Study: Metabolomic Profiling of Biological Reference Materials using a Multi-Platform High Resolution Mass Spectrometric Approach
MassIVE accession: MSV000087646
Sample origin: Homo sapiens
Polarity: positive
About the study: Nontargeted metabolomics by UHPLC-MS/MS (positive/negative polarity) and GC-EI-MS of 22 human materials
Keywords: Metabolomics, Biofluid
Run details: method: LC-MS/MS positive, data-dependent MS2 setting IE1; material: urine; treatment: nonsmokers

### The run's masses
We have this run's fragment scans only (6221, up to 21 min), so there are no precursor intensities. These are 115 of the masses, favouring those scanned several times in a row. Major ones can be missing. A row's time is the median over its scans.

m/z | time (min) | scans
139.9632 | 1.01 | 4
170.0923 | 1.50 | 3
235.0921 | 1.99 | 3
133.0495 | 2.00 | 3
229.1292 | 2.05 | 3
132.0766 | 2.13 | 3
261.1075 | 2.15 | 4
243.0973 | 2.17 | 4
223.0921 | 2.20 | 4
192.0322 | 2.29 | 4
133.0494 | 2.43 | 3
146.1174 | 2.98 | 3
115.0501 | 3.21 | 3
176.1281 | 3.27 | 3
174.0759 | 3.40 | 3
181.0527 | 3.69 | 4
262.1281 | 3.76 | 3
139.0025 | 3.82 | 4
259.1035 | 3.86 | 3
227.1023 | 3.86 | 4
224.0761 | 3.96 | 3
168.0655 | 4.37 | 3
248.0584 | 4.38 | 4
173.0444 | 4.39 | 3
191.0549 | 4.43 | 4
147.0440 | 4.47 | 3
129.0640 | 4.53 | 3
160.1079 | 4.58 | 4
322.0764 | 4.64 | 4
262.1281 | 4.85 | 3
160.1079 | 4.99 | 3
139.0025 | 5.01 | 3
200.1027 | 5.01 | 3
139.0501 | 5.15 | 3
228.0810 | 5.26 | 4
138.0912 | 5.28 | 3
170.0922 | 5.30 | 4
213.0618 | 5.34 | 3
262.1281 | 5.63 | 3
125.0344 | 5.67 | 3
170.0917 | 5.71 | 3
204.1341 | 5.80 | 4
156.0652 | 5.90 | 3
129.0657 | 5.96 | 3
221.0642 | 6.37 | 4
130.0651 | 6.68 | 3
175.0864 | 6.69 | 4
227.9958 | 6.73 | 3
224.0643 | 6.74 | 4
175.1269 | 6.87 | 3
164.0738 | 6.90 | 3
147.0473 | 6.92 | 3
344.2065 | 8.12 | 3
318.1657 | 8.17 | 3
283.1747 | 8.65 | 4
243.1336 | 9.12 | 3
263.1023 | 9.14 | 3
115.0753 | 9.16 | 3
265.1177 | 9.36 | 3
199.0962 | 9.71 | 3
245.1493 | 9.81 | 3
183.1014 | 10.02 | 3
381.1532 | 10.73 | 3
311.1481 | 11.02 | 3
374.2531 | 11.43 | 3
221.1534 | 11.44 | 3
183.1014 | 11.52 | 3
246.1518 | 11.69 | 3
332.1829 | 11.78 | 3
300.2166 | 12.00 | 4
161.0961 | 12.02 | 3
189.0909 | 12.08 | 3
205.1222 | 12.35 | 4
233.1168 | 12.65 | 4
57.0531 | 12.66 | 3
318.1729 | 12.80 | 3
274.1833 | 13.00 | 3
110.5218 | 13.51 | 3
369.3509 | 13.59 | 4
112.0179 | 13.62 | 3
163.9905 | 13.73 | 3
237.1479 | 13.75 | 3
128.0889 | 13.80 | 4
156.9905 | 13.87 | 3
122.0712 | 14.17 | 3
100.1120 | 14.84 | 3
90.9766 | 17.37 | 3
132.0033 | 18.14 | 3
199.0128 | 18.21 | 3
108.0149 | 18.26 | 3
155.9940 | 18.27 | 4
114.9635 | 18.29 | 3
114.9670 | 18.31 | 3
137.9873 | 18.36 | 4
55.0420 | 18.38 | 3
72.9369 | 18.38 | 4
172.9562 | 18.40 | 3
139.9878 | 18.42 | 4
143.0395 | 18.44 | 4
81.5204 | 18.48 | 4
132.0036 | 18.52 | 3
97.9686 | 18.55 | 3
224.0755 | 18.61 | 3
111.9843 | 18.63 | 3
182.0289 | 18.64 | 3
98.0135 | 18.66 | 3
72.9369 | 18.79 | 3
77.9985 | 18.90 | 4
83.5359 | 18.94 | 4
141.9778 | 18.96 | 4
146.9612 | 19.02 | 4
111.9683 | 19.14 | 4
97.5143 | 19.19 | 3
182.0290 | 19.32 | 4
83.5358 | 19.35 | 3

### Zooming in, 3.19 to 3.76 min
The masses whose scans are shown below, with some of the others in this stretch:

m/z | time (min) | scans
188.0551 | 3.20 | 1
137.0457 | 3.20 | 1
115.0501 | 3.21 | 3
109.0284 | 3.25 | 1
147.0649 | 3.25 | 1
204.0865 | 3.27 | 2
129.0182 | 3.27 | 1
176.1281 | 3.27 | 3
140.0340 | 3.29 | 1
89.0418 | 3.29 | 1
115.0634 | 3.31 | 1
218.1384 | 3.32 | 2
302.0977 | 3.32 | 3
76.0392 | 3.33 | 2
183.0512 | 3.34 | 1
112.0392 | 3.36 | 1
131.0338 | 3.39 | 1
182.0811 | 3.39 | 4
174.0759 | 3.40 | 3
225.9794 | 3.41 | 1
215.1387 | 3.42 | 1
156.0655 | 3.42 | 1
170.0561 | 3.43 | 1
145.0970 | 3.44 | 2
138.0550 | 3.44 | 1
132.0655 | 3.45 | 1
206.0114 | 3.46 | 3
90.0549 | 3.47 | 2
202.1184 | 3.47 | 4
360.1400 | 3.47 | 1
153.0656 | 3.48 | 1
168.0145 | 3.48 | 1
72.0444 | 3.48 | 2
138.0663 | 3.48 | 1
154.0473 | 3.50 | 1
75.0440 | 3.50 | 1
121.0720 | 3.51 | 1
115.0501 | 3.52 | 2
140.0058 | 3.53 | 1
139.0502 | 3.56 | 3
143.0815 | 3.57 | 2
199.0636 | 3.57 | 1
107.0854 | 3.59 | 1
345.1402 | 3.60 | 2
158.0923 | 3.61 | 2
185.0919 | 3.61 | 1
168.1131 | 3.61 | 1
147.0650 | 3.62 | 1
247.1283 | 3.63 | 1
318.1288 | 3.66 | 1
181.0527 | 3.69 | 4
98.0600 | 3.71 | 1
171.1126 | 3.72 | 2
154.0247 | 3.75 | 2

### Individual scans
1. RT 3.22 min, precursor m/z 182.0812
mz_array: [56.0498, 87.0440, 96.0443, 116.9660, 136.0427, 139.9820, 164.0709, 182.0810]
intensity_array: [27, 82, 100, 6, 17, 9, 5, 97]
Composition C9H12NO3+; not identified further. (p = 0.98).
Possible structures for C9H11NO3 [M+H]+ (probability): 4-(4-oxo-1-pyridinyl)butanoic acid, O=C(O)CCCn1ccc(=O)cc1: 0.37; O=C([O-])CCC[n+]1cccc(O)c1 (in silico): 0.03; other: 0.60
Peak assignments: 56.0498 C3H6N+; 87.0440 C4H7O2+ loss of C5H5NO; 96.0443 C5H6NO+ loss of C4H6O2; 164.0709 C9H10NO2+ loss of H2O; 182.0810 C9H12NO3+ (precursor)

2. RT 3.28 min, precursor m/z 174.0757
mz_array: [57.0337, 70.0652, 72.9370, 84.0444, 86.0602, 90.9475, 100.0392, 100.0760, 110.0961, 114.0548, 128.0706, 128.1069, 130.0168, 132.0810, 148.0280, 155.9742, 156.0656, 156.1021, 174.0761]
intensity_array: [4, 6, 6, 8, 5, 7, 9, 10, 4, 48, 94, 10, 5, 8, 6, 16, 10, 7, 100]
Ion C7H12NO4+, likely [M+H]+ of C7H11NO4; structure open. (p = 0.88).
Peak assignments: 57.0337 C3H5O+; 70.0652 C4H8N+; 84.0444 C4H6NO+ loss of C3H6O3; 86.0602 C4H8NO+ loss of C3H4O3; 100.0392 C4H6NO2+ loss of C3H6O2; 100.0760 C5H10NO+ loss of C2H2O3; 114.0548 C5H8NO2+ loss of C2H4O2; 128.0706 C6H10NO2+ loss of CH2O2; 156.0656 C7H10NO3+ loss of H2O; 174.0761 C7H12NO4+ (precursor)

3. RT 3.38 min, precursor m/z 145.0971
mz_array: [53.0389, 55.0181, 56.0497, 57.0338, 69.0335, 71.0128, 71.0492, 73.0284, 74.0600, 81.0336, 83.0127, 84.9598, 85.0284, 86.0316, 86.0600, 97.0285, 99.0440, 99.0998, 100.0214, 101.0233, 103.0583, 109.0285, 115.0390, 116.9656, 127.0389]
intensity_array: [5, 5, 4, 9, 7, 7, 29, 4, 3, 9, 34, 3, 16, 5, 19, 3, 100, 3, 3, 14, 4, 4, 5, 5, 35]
Composition C6H13N2O2+; not identified further. (p = 1.00).
Peak assignments: 53.0389 C4H5+ loss of C2H8N2O2; 55.0181 C3H3O+ loss of C3H10N2O; 56.0497 C3H6N+ loss of C3H7NO2; 57.0338 C3H5O+ loss of C3H8N2O; 69.0335 C4H5O+ loss of C2H8N2O; 71.0128 C3H3O2+ loss of C3H10N2; 71.0492 C4H7O+ loss of C2H6N2O; 81.0336 C5H5O+; 85.0284 C4H5O2+ loss of C2H8N2; 86.0600 C4H8NO+ loss of C2H5NO; 99.0440 C5H7O2+ loss of CH6N2

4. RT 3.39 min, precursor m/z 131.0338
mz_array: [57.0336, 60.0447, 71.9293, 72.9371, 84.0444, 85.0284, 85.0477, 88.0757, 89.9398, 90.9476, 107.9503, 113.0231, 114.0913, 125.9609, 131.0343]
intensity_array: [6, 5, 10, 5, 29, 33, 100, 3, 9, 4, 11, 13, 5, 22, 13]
Ion C5H7O4+, likely [M+H]+ of C5H6O4; structure open. Much of the strong signal is not assigned to this ion.

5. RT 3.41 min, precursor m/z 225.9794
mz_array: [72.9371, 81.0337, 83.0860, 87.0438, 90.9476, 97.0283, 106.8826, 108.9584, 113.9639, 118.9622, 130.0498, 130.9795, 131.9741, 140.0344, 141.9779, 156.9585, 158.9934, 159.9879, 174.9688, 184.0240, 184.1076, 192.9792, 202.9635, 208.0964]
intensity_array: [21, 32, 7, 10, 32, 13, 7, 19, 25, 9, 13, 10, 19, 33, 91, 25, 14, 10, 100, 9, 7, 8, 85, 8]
Likely inorganic or metal-containing ion. (p = 0.80)

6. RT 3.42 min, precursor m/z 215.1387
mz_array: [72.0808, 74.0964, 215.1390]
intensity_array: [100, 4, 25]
Ion C10H19N2O3+, likely [M+H]+ of C10H18N2O3; structure open. (p = 0.93).
Possible structures for C10H18N2O3 [M+H]+ (probability): 1-[2-(propylamino)acetyl]pyrrolidine-2-carboxylic acid, CCCNCC(=O)N1CCCC1C(=O)O: 0.07; Valylproline, CC(C)C(N)C(=O)N1CCCC1C(=O)O: 0.05; 1-[2-(propan-2-ylamino)acetyl]pyrrolidine-2-carboxylic acid, CC(C)NCC(=O)N1CCCC1C(=O)O: 0.04; other: 0.84
Peak assignments: 72.0808 C4H10N+; 215.1390 C10H19N2O3+ (precursor)

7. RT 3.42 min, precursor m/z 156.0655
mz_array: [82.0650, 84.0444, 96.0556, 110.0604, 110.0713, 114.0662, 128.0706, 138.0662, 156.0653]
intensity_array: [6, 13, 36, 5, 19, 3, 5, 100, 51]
Composition C7H10NO3+; not identified further. This scan alone may not settle the call.

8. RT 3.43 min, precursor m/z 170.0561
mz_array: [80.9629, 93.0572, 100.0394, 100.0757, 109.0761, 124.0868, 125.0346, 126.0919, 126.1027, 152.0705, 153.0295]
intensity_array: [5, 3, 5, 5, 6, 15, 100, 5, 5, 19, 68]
Ion C6H8N3O3+, likely [M+H]+ of C6H7N3O3; structure open. (p = 0.98).
Peak assignments: 100.0394 C4H6NO2+ loss of C2H2N2O; 125.0346 C5H5N2O2+ loss of CH3NO; 153.0295 C6H5N2O3+ loss of NH3

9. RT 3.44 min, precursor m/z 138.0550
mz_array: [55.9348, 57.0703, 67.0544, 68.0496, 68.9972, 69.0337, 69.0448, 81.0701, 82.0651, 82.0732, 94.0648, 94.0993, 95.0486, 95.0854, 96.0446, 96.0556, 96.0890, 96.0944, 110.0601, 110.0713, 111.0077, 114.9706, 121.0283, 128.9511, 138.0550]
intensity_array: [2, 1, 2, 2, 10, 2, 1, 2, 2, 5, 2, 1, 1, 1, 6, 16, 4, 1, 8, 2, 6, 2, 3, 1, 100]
Ion formula probably C7H8NO2+.

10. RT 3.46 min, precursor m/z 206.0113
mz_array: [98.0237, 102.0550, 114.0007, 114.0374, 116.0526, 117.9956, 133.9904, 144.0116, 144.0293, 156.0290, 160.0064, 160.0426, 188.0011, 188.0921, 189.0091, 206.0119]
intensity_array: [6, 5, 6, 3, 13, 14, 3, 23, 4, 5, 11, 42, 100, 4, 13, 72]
Ion C6H8NO5S+, likely [M+H]+ of C6H7NO5S; structure open. (p = 0.85). Class: Carboxylic acids and derivatives.
Possible structures for C6H7NO5S [M+H]+ (probability): O=C(O)C1=NC(C(=O)O)CS(=O)C1 (in silico): 0.20; other: 0.80
Peak assignments: 98.0237 C4H4NO2+; 102.0550 C4H8NO2+; 114.0007 C4H4NOS+ loss of C2H4O4; 117.9956 C3H4NO2S+ loss of C3H4O3; 144.0116 C5H6NO2S+ loss of CH2O3; 144.0293 C5H6NO4+ loss of CH2OS; 156.0290 C6H6NO4+ loss of H2OS; 160.0064 C5H6NO3S+ loss of CH2O2; 188.0011 C6H6NO4S+ loss of H2O; 189.0091 C6H7NO4S+•; 206.0119 C6H8NO5S+ (precursor)

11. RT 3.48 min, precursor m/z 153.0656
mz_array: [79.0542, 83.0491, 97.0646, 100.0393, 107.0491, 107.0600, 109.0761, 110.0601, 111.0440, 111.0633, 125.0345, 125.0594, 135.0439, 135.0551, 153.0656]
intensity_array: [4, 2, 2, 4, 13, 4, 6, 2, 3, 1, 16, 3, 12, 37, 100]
Ion C7H9N2O2+, likely [M+H]+ of C7H8N2O2; structure open. (p = 0.84).
Peak assignments: 79.0542 C6H7+ loss of CH2N2O2; 83.0491 C5H7O+ loss of C2H2N2O; 97.0646 C6H9O+ loss of CN2O; 100.0393 C4H6NO2+ loss of C3H3N; 107.0600 C6H7N2+ loss of CH2O2; 109.0761 C6H9N2+ loss of CO2; 110.0601 C6H8NO+ loss of HNCO; 111.0440 C6H7O2+ loss of CH2N2; 125.0345 C5H5N2O2+ loss of C2H4; 135.0551 C7H7N2O+ loss of H2O; 153.0656 C7H9N2O2+ (precursor)

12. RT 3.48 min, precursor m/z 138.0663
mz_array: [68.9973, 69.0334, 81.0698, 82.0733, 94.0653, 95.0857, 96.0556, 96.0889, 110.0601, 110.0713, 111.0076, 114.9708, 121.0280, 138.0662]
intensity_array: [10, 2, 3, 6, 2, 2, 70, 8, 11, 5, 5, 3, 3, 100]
Ion formula probably C6H8N3O+. (p = 0.81).
Peak assignments: 96.0556 C4H6N3+ loss of C2H2O; 110.0713 C5H8N3+ loss of CO; 138.0662 C6H8N3O+ (precursor)

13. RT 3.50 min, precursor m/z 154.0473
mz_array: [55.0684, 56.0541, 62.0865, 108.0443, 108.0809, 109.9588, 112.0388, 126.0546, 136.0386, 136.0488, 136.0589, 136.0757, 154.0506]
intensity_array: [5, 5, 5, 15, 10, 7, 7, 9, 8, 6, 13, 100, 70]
Small ions: 112.0388 C5H6NO2+. No formula scored well. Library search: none.

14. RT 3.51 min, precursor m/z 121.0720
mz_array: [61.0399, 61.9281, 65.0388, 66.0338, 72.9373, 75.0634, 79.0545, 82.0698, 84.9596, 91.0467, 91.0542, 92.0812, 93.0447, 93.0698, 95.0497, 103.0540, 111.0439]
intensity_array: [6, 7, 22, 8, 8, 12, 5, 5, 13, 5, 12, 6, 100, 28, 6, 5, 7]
Ion formula probably C2H9N4O2+. This ion alone may not settle the call.

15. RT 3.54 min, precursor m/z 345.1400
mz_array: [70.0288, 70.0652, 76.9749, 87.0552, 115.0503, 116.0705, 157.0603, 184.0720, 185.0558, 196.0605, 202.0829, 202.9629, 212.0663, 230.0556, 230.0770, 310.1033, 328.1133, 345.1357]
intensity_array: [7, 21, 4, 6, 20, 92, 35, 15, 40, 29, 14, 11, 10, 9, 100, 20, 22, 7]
Composition C13H21N4O7+; not identified further. (p = 1.00).
Peak assignments: 70.0288 C3H4NO+; 70.0652 C4H8N+; 87.0552 C3H7N2O+; 115.0503 C4H7N2O2+; 116.0705 C5H10NO2+; 157.0603 C6H9N2O3+; 184.0720 C7H10N3O3+; 185.0558 C7H9N2O4+; 196.0605 C9H10NO4+; 202.0829 C7H12N3O4+; 212.0663 C8H10N3O4+; 230.0556 C11H8N3O3+; 230.0770 C8H12N3O5+; 310.1033 C13H16N3O6+ loss of H2O + NH3; 328.1133 C13H18N3O7+ loss of NH3

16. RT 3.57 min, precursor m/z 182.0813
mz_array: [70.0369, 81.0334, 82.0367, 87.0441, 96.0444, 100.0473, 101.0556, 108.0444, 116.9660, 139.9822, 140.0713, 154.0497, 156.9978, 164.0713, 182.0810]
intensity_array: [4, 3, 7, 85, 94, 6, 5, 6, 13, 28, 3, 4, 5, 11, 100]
Composition C9H12NO3+; not identified further. (p = 0.98).
Possible structures for C9H11NO3 [M+H]+ (probability): 4-(4-oxo-1-pyridinyl)butanoic acid, O=C(O)CCCn1ccc(=O)cc1: 0.37; O=C([O-])CCC[n+]1cccc(O)c1 (in silico): 0.03; other: 0.60
Peak assignments: 87.0441 C4H7O2+ loss of C5H5NO; 96.0444 C5H6NO+ loss of C4H6O2; 108.0444 C6H6NO+ loss of C3H6O2; 164.0713 C9H10NO2+ loss of H2O; 182.0810 C9H12NO3+ (precursor)

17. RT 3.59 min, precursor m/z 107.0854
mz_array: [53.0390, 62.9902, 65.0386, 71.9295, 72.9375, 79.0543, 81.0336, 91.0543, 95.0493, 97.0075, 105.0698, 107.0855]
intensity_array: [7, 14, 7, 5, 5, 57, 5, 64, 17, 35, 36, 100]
Composition C8H11+; not identified further. (p = 1.00).
Possible structures for C8H12O [M+H-H2O]+ (probability): 2,5-dimethylcyclohexa-2,4-dien-1-ol, CC1=CC=C(C)C(O)C1: 0.07; 1,5-dimethylcyclohexa-2,4-dien-1-ol, CC1=CC=CC(C)(O)C1: 0.06; 1,4-dimethylcyclohexa-2,4-dien-1-ol, CC1=CCC(C)(O)C=C1: 0.05; other: 0.82
Peak assignments: 53.0390 C4H5+ loss of C4H6; 65.0386 C5H5+ loss of C3H6; 79.0543 C6H7+ loss of C2H4; 91.0543 C7H7+ loss of CH4; 107.0855 C8H11+ (precursor)

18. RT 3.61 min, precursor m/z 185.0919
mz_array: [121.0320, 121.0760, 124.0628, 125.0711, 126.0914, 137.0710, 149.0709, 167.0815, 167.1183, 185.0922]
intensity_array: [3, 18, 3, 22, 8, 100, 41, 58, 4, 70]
Composition C8H13N2O3+; not identified further. Possibly formed in the source. (p = 1.00).
Peak assignments: 121.0760 C7H9N2+ loss of CH2O2 + H2O; 125.0711 C6H9N2O+ loss of C2H4O2; 126.0914 C7H12NO+ loss of CHNO2; 137.0710 C7H9N2O+ loss of CH4O2; 149.0709 C8H9N2O+ loss of 2 H2O; 167.0815 C8H11N2O2+ loss of H2O; 185.0922 C8H13N2O3+ (precursor)

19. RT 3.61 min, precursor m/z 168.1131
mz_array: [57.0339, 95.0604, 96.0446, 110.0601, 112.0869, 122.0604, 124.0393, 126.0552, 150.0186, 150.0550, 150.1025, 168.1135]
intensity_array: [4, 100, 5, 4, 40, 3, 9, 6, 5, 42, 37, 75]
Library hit: CCC(=O)NCCc1c[nH]cn1; C8H13N3O; [M+H]+.
Peak assignments: 57.0339 C3H5O+; 95.0604 C5H7N2+ loss of C3H7NO; 96.0446 C5H6NO+ loss of C3H8N2; 112.0869 C5H10N3+ loss of C3H4O; 122.0604 C7H8NO+ loss of CH6N2; 150.1025 C8H12N3+ loss of H2O; 168.1135 C8H14N3O+ (precursor)

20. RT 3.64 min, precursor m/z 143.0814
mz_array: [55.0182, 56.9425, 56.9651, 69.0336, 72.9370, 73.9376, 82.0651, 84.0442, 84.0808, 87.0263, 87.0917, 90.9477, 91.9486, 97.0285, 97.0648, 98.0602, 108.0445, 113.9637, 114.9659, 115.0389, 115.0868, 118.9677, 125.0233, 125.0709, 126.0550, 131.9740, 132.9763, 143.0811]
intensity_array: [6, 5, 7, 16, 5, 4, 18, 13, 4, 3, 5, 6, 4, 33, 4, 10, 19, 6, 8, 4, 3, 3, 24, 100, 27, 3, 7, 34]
Composition C6H11N2O2+; not identified further. (p = 1.00).
Peak assignments: 55.0182 C3H3O+ loss of C3H8N2O; 69.0336 C4H5O+ loss of C2H6N2O; 82.0651 C5H8N+ loss of CH3NO2; 84.0442 C4H6NO+ loss of C2H5NO; 84.0808 C5H10N+ loss of CHNO2; 87.0917 C4H11N2+ loss of C2O2; 97.0285 C5H5O2+ loss of CH6N2; 98.0602 C5H8NO+ loss of CH3NO; 108.0445 C6H6NO+ loss of H2O + NH3; 125.0709 C6H9N2O+ loss of H2O; 126.0550 C6H8NO2+ loss of NH3; 143.0811 C6H11N2O2+ (precursor)

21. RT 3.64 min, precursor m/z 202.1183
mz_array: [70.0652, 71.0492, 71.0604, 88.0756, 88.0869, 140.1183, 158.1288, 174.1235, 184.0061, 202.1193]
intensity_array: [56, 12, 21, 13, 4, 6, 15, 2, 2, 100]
Level 3: C8H15N3O3 | [M+H]+ | 2-Oxo-5-(3,3-dimethylguanidine-1-yl)pentanoic acid or isomer | CN(C)C(=N)NCCCC(=O)C(=O)O.
Peak assignments: 70.0652 C4H8N+; 71.0604 C3H7N2+; 88.0869 C3H10N3+; 140.1183 C7H14N3+ loss of CH2O3; 158.1288 C7H16N3O+ loss of CO2; 174.1235 C7H16N3O2+ loss of CO; 202.1193 C8H16N3O3+ (precursor)

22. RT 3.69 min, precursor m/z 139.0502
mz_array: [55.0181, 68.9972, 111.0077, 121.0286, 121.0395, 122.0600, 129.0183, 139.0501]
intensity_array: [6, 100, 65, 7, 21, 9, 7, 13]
Ion C6H7N2O2+, likely [M+H]+ of C6H6N2O2; structure open. (p = 0.98).
Possible structures for C6H6N2O2 [M+H]+ (probability): 2-aminonicotinic acid, Nc1ncccc1C(=O)O: 0.11; Urocanic acid, O=C(O)C=Cc1cnc[nH]1: 0.11; 2-methanimidoyl-1H-pyrrole-3-carboxylic acid, N=Cc1[nH]ccc1C(=O)O: 0.04; 1H-diazepine-4-carboxylic acid, O=C(O)C1=CC=CNN=C1: 0.04; 1H-1,4-diazepine-6-carboxylic acid, O=C(O)C1=CNC=CN=C1: 0.04; other: 0.66
Peak assignments: 55.0181 C3H3O+ loss of C3H4N2O; 68.9972 C3HO2+ loss of C3H6N2; 121.0395 C6H5N2O+ loss of H2O; 139.0501 C6H7N2O2+ (precursor)

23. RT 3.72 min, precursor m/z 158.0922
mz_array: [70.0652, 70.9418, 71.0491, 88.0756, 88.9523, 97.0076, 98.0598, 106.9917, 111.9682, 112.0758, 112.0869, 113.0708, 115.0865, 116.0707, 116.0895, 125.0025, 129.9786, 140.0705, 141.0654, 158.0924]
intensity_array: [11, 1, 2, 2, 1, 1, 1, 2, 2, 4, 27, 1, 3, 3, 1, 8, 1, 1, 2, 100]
Ion C6H12N3O2+, likely [M+H]+ of C6H11N3O2; structure open. (p = 0.92).
Possible structures for C6H11N3O2 [M+H]+ (probability): NC1=NCCCC(C(=O)O)N1: 0.24; other: 0.76
Peak assignments: 70.0652 C4H8N+ loss of C2H4N2O2; 71.0491 C4H7O+ loss of C2H5N3O; 88.0756 C4H10NO+ loss of C2H2N2O; 98.0598 C5H8NO+ loss of CH4N2O; 112.0869 C5H10N3+ loss of CH2O2; 113.0708 C5H9N2O+ loss of CH3NO; 115.0865 C5H11N2O+ loss of HNCO; 116.0707 C5H10NO2+ loss of CH2N2; 141.0654 C6H9N2O2+ loss of NH3; 158.0924 C6H12N3O2+ (precursor)

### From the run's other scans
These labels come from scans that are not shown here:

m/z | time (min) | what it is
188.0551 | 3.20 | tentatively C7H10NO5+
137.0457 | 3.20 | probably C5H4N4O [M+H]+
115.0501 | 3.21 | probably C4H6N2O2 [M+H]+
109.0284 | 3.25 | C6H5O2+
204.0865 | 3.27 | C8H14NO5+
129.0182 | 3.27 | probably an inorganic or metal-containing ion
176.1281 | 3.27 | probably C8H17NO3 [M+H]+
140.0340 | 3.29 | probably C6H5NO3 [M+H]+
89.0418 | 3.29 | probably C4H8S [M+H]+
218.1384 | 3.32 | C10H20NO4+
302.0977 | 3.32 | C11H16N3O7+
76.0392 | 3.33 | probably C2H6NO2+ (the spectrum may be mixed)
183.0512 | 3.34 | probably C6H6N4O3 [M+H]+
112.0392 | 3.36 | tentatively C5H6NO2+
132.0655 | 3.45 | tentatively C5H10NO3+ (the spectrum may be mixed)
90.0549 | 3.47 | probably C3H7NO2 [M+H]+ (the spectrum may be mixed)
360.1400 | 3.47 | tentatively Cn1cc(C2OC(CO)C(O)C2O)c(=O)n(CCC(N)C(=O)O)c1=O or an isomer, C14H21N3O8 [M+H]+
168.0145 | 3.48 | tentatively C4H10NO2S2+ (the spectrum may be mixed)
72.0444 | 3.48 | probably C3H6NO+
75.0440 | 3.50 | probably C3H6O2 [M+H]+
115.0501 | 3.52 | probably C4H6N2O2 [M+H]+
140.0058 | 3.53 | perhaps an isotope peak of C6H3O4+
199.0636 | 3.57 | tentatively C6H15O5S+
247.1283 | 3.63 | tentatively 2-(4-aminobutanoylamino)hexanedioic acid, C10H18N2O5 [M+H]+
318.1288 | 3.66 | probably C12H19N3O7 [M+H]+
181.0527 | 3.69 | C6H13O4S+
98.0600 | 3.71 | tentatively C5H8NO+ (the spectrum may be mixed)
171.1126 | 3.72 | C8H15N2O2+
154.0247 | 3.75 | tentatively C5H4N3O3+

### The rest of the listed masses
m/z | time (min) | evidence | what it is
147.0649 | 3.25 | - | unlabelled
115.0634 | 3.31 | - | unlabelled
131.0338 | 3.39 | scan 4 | probably C5H6O4 [M+H]+ (the spectrum may be mixed)
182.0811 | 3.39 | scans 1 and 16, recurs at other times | C9H12NO3+ (perhaps background, or a peak's tail)
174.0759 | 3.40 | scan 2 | probably C7H11NO4 [M+H]+
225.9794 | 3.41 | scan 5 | probably an inorganic or metal-containing ion
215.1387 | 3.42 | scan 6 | probably C10H18N2O3 [M+H]+
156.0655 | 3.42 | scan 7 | probably C7H10NO3+
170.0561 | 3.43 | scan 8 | probably C6H7N3O3 [M+H]+
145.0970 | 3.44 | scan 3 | C6H13N2O2+
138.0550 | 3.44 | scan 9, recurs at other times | tentatively C7H8NO2+ (perhaps background, or a peak's tail)
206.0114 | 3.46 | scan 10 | probably C6H7NO5S [M+H]+
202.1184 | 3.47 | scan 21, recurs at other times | tentatively 2-Oxo-5-(3,3-dimethylguanidine-1-yl)pentanoic acid or an isomer, C8H15N3O3 [M+H]+ (perhaps background, or a peak's tail)
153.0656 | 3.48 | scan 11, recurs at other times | probably C7H8N2O2 [M+H]+ (perhaps background, or a peak's tail)
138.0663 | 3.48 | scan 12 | tentatively C6H8N3O+
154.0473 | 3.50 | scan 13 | unlabelled
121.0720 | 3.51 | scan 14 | tentatively C2H9N4O2+
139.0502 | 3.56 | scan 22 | probably C6H6N2O2 [M+H]+
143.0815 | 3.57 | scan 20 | C6H11N2O2+
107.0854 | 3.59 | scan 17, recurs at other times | C8H11+ (perhaps background, or a peak's tail)
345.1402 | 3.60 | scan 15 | C13H21N4O7+
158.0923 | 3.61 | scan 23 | probably C6H11N3O2 [M+H]+
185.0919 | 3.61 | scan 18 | C8H13N2O3+
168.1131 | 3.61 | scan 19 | putatively CCC(=O)NCCc1c[nH]cn1, C8H13N3O [M+H]+
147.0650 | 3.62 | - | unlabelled